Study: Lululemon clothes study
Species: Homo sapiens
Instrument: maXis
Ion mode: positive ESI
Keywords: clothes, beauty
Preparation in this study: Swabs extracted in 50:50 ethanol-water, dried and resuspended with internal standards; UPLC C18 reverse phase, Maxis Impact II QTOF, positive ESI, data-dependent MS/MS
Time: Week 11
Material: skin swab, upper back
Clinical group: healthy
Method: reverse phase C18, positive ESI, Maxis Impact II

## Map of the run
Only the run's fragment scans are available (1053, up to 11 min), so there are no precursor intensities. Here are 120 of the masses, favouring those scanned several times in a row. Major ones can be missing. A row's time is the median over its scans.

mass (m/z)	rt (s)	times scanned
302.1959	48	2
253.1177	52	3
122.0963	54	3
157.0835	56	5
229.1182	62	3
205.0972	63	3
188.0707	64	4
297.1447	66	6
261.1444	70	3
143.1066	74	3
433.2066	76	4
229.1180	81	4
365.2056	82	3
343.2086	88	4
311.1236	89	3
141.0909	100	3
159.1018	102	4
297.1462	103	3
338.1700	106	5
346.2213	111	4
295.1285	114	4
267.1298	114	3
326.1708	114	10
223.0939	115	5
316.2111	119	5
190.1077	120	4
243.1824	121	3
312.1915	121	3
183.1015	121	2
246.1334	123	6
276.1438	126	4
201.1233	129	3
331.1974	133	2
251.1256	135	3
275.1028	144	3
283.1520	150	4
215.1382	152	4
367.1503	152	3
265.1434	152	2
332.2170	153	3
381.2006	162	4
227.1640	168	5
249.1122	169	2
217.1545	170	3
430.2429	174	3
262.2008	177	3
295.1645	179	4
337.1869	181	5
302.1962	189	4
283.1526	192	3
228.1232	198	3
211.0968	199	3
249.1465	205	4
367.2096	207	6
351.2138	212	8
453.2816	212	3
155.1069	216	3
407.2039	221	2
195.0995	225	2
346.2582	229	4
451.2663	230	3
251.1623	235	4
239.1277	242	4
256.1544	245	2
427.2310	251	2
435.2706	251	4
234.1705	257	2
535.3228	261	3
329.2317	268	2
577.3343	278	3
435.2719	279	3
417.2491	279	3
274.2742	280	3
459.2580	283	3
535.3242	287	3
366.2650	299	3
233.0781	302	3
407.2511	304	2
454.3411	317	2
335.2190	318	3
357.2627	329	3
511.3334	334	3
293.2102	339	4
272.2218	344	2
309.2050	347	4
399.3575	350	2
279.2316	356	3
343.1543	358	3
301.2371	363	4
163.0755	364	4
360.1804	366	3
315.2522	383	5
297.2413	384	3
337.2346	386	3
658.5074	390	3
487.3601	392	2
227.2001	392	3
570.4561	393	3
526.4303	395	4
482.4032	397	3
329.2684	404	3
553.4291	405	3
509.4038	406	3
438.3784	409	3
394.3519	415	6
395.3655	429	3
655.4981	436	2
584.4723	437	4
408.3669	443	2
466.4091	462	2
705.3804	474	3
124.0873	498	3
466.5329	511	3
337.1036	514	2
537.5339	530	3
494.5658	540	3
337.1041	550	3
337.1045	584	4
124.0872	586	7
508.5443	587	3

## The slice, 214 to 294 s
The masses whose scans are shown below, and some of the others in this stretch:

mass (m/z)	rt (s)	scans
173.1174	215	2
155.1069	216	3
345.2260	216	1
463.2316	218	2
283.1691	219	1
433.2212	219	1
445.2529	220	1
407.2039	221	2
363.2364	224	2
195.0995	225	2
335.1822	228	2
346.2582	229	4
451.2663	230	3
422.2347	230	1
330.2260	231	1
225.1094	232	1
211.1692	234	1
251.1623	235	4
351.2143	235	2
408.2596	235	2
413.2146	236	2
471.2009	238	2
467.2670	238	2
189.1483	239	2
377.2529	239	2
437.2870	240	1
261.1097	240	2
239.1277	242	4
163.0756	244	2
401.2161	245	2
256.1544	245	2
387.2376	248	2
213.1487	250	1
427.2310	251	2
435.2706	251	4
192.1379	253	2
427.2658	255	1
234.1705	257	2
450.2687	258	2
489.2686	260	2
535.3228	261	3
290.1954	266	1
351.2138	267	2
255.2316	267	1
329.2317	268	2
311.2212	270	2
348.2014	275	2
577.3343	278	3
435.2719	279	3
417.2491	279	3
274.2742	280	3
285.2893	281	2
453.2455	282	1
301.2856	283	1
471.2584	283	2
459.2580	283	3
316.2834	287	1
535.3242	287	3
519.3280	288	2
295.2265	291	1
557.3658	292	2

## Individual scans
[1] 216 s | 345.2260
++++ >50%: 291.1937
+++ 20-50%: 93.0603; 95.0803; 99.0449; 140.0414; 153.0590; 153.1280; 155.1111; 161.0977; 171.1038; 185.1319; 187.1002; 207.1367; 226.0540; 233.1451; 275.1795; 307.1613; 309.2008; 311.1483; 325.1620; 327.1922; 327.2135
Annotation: Ion formula probably C18H33O6+. Much of the strong signal is not assigned to this ion.

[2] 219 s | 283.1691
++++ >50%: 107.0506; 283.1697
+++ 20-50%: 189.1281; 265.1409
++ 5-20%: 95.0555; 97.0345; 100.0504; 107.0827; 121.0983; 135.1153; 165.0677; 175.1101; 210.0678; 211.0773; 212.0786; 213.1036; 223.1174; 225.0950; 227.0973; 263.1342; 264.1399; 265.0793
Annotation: Ion formula probably C19H23O2+.

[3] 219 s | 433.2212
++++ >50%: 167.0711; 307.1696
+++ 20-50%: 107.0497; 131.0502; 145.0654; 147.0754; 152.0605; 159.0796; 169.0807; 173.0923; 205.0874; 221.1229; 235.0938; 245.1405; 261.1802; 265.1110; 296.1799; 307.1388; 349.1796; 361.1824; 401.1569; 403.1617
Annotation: Ion formula probably C24H33O7+. A better scan would help confirm this.
Peak assignments: 107.0497 = C7H7O+; 131.0502 = C9H7O+; 145.0654 = C10H9O+; 159.0796 = C11H11O+; 167.0711 = C9H11O3+; 205.0874 = C12H13O3+; 245.1405 = C12H21O5+; 307.1696 = C21H23O2+; 349.1796 = C23H25O3+; 361.1824 = C24H25O3+
Structure candidates for C24H32O7 [M+H]+, most likely first: 21% CCOC(=O)OC1(C(=O)CO)CCC2C3CCC4=CC(=O)C=CC4(C)C3C(O)CC21C; 4% CCOC(=O)OC1(C(=O)OC)CCC2C3CCC4=CC(=O)C=CC4(C)C3C(O)CC21C; 4% CCOC(=O)OCC(=O)C1(O)CCC2C3CCC4=CC(=O)C=CC4(C)C3C(O)CC21C; 3% COCC(=O)OCC(=O)C1(O)CCC2C3CCC4=CC(=O)C=CC4(C)C3C(O)CC21C; 68% not listed

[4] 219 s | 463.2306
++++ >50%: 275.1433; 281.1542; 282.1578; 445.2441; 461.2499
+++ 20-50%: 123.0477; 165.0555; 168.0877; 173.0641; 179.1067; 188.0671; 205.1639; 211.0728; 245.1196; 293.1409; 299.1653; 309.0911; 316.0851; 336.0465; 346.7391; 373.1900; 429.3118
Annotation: Ion formula probably C25H35O8+. A better scan would help confirm this. Much of the strong signal is not assigned to this ion.

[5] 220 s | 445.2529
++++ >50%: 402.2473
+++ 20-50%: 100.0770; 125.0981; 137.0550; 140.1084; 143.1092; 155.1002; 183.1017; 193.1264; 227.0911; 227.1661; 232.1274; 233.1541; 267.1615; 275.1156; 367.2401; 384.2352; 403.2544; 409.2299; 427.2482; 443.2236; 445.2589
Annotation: Mass differences fit 2 H2O to 409.2299, HNCO to 402.2473. No confident formula. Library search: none.

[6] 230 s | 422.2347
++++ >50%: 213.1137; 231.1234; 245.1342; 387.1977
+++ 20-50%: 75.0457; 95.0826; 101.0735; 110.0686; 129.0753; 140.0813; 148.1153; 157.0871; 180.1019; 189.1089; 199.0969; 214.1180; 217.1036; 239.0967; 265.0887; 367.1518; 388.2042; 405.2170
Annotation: Mass differences fit H2O + NH3 to 387.1977. Low-mass fragments fit 75.0457 C3H7O2+. No confident formula. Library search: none.

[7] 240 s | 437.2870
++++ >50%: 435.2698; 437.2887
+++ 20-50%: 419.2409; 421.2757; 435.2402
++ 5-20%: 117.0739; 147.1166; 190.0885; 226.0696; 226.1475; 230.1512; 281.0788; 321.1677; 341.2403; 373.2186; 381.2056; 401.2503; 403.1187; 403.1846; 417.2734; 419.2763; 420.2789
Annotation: Mass differences fit H2O to 419.2763. No confident formula. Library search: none.

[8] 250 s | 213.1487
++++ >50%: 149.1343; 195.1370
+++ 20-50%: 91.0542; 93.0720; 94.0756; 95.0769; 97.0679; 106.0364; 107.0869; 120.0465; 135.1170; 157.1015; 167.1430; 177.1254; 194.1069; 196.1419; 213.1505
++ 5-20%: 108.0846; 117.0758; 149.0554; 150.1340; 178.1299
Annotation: Ion C12H21O3+, likely [M+H]+ of C12H20O3; structure open.
Peak assignments: 91.0542 = C7H7+; 107.0869 = C8H11+; 135.1170 = C10H15+; 149.1343 = C11H17+; 167.1430 = C11H19O+; 177.1254 = C12H17O+; 195.1370 = C12H19O2+; 213.1505 = C12H21O3+ precursor

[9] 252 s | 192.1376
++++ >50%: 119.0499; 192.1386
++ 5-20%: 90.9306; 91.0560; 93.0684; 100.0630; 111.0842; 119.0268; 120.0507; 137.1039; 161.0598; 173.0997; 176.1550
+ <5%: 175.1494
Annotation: The ion is C12H18NO+.

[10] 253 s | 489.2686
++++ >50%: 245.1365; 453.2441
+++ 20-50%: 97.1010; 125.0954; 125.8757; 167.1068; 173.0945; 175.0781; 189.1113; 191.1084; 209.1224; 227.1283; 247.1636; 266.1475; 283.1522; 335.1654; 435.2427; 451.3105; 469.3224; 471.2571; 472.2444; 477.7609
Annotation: The ion at 245.1365 would be the monomer if this is a proton-bound dimer. Mass differences fit NH3 to 472.2444, H2O to 471.2571. Low-mass fragments fit 97.1010 C7H13+. Tentative formulas, best first: C23H38N4NaO6+, score 0.10. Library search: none.

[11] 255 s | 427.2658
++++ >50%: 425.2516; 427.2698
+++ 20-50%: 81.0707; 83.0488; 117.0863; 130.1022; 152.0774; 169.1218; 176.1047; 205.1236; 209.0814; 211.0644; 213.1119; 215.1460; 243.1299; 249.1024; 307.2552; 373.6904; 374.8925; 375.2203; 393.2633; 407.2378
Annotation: Low-mass fragments fit 81.0707 C6H9+. No confident formula. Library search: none.

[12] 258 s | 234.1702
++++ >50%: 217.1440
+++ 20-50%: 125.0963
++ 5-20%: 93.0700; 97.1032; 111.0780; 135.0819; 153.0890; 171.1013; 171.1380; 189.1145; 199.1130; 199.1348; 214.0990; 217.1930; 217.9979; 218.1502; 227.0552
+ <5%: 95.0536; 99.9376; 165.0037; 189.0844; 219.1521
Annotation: [M+NH4]+ of C11H20O4; best candidate, uncertain: azelaic acid monoethyl ester, CCOC(=O)CCCCCCCC(=O)O.
Peak assignments: 93.0700 = C7H9+; 125.0963 = C8H13O+; 135.0819 = C9H11O+; 171.1013 = C9H15O3+; 171.1380 = C10H19O2+; 199.1348 = C11H19O3+; 217.1440 = C11H21O4+
Structure candidates for C11H20O4 [M+NH4]+, most likely first: 65% azelaic acid monoethyl ester, CCOC(=O)CCCCCCCC(=O)O; 35% not listed

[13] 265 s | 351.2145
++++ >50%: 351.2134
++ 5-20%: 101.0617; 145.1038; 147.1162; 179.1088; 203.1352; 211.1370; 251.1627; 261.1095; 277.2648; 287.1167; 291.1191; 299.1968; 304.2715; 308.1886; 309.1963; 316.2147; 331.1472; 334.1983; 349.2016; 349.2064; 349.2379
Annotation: Ion formula probably C20H31O5+. A better scan would help confirm this.

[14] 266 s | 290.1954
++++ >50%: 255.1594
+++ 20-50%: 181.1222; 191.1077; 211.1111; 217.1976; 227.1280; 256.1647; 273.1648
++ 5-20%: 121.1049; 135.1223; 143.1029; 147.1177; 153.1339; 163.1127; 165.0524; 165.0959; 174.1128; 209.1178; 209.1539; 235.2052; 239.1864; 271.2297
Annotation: Ion formula probably C14H28NO5+.

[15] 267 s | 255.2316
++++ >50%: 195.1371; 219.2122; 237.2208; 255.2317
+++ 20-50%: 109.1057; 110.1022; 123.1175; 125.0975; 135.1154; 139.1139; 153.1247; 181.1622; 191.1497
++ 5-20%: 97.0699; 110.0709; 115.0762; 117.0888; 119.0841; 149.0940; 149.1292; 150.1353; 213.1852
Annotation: The ion is C16H31O2+. Much of the strong signal is not assigned to this ion.

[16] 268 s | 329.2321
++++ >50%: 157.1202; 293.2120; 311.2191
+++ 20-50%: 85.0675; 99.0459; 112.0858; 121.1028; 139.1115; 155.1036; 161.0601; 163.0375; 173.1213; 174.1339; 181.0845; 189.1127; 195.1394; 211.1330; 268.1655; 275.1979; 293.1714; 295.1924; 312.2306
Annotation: Ion formula probably C18H33O5+.
Peak assignments: 99.0459 = C5H7O2+; 121.1028 = C9H13+; 139.1115 = C9H15O+; 161.0601 = C10H9O2+; 189.1127 = C9H17O4+; 195.1394 = C12H19O2+; 211.1330 = C12H19O3+; 275.1979 = C18H27O2+; 293.2120 = C18H29O3+; 295.1924 = C17H27O4+; 311.2191 = C18H31O4+

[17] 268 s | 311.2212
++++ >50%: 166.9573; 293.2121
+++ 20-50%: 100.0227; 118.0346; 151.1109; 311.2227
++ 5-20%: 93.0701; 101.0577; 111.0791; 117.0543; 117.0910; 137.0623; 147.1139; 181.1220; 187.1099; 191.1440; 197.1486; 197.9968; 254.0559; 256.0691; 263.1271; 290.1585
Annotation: Ion formula probably C18H31O4+. A better scan would help confirm this. Much of the strong signal is not assigned to this ion.

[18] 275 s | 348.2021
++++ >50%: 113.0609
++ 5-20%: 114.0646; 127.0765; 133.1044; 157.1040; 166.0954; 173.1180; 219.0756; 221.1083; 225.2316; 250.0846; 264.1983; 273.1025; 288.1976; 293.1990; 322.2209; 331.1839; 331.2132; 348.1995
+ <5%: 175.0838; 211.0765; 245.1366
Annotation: Ion C16H30NO7+, likely [M+NH4]+ of C16H26O7; structure open. A better scan would help confirm this.
Peak assignments: 113.0609 = C6H9O2+; 127.0765 = C7H11O2+; 173.1180 = C9H17O3+; 245.1366 = C12H21O5+; 293.1990 = C14H29O6+; 348.1995 = C16H30NO7+ precursor
Structure candidates for C16H26O7 [M+NH4]+, most likely first: 37% Tetraethylene glycol dimethacrylate, C=C(C)C(=O)OCCOCCOCCOCCOC(=O)C(=C)C; 63% not listed

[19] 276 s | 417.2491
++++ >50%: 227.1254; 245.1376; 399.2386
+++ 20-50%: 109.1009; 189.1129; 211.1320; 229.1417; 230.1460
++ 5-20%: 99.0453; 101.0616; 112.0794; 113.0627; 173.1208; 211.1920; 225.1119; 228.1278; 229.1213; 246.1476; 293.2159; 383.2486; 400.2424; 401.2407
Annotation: Ion formula probably C21H37O8+.
Peak assignments: 99.0453 = C5H7O2+; 101.0616 = C5H9O2+; 109.1009 = C8H13+; 189.1129 = C9H17O4+; 211.1320 = C12H19O3+; 225.1119 = C12H17O4+; 227.1254 = C12H19O4+; 229.1213 = C15H17O2+; 229.1417 = C12H21O4+; 245.1376 = C12H21O5+; 399.2386 = C21H35O7+

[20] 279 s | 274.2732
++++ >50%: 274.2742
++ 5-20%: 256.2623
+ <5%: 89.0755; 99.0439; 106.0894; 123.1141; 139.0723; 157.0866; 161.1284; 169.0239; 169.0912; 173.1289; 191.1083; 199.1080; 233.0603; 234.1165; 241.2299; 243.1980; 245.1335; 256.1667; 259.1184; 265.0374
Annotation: Ion formula probably C16H36NO2+.

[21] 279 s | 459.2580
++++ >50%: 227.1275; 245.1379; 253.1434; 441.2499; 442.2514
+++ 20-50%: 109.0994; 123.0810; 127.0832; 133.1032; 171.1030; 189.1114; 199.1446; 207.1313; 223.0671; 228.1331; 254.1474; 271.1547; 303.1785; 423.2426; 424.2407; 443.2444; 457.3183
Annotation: Mass differences fit H2O to 441.2499. Tentative formulas, best first: C22H36N4NaO5+, score 0.08. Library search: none.

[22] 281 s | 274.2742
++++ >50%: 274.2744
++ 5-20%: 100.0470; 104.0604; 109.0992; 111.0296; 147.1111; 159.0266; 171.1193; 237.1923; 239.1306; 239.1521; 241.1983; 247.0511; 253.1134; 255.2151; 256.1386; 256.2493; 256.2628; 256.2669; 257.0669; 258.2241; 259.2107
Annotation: The ion is C16H36NO2+. A better scan would help confirm this. Much of the strong signal is not assigned to this ion.

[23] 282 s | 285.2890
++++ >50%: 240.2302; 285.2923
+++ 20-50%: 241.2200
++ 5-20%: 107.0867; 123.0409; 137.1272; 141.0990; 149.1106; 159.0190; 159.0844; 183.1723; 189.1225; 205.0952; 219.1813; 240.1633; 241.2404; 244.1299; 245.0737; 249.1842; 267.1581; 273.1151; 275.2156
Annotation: The ion is C17H37N2O+. A better scan would help confirm this. Much of the strong signal is not assigned to this ion.

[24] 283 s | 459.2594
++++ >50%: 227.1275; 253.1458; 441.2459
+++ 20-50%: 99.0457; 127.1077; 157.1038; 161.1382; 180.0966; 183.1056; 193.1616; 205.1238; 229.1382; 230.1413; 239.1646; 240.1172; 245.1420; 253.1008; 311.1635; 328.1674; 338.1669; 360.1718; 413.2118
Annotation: Mass differences fit H2O to 441.2459. Low-mass fragments fit 99.0457 C5H7O2+. No confident formula. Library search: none.

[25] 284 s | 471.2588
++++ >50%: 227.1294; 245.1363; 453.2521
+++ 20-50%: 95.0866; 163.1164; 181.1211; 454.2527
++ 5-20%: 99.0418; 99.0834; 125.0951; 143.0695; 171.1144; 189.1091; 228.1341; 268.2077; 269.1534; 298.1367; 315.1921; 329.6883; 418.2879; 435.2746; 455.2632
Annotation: Mass differences fit H2O to 453.2521. Low-mass fragments fit 95.0866 C7H11+. Tentative formulas, best first: C25H35N4O5+, score 0.24. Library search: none.

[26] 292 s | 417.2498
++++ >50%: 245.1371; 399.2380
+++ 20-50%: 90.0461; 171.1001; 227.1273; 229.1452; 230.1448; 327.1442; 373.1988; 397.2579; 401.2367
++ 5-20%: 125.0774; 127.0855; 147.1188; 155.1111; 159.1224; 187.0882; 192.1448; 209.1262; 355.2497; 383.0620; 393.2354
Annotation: Mass differences fit H2O to 399.2380. No confident formula. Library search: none.

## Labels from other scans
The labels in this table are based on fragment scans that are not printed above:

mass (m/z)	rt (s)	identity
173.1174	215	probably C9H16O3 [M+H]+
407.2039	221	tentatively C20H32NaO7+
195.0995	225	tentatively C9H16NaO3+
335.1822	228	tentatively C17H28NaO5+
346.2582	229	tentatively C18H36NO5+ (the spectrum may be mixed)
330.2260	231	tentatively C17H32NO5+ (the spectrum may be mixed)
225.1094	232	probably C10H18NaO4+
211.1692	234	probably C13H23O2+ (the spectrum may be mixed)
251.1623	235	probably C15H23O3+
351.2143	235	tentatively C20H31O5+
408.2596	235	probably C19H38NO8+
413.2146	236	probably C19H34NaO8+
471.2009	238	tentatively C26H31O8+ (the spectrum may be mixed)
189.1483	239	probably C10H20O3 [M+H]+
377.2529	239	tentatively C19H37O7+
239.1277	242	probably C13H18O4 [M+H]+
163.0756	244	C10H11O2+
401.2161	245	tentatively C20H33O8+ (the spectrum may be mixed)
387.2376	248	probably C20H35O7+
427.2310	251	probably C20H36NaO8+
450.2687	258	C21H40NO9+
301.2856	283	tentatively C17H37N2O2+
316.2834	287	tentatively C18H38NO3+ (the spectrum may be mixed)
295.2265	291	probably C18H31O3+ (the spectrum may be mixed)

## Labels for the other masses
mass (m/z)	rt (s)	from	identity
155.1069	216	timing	probably [M+H-H2O]+ of the molecule that gives 173.1174 (C9H16O3)
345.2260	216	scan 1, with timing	probably [2M+H]+ of the molecule that gives 173.1174 (C9H16O3)
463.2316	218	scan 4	tentatively C25H35O8+ (the spectrum may be mixed)
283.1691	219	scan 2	tentatively C19H23O2+
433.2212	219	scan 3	tentatively C24H33O7+
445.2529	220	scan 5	unlabelled
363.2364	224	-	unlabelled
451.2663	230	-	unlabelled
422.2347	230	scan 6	unlabelled
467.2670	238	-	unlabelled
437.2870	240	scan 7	unlabelled
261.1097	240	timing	probably [M+Na]+ of the molecule that gives 239.1277 (C13H18O4)
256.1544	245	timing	probably [M+NH4]+ of the molecule that gives 239.1277 (C13H18O4)
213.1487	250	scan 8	probably C12H20O3 [M+H]+
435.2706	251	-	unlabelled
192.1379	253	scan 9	probably C12H18NO+
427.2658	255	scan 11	unlabelled
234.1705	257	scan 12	tentatively azelaic acid monoethyl ester, C11H20O4 [M+NH4]+
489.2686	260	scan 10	unlabelled
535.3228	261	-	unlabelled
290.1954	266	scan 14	tentatively C14H28NO5+
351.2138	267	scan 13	tentatively C20H31O5+
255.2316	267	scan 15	probably C16H31O2+ (the spectrum may be mixed)
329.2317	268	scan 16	tentatively C18H33O5+
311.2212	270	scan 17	tentatively C18H31O4+ (the spectrum may be mixed)
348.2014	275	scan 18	probably C16H26O7 [M+NH4]+
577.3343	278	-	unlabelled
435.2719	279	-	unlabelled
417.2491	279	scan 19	tentatively C21H37O8+
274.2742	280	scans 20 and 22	tentatively C16H36NO2+
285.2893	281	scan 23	probably C17H37N2O+ (the spectrum may be mixed)
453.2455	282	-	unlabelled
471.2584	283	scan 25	unlabelled
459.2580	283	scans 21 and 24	unlabelled
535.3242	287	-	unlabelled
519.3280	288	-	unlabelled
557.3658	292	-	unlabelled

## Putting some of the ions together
- At 215 s, 3 masses probably come from one molecule, C9H16O3: 173.1174 [M+H]+, 155.1069 [M+H-H2O]+ and 345.2260 [2M+H]+.
- At 242 s, 3 masses probably come from one molecule, C13H18O4: 239.1277 [M+H]+, 261.1097 [M+Na]+ and 256.1544 [M+NH4]+.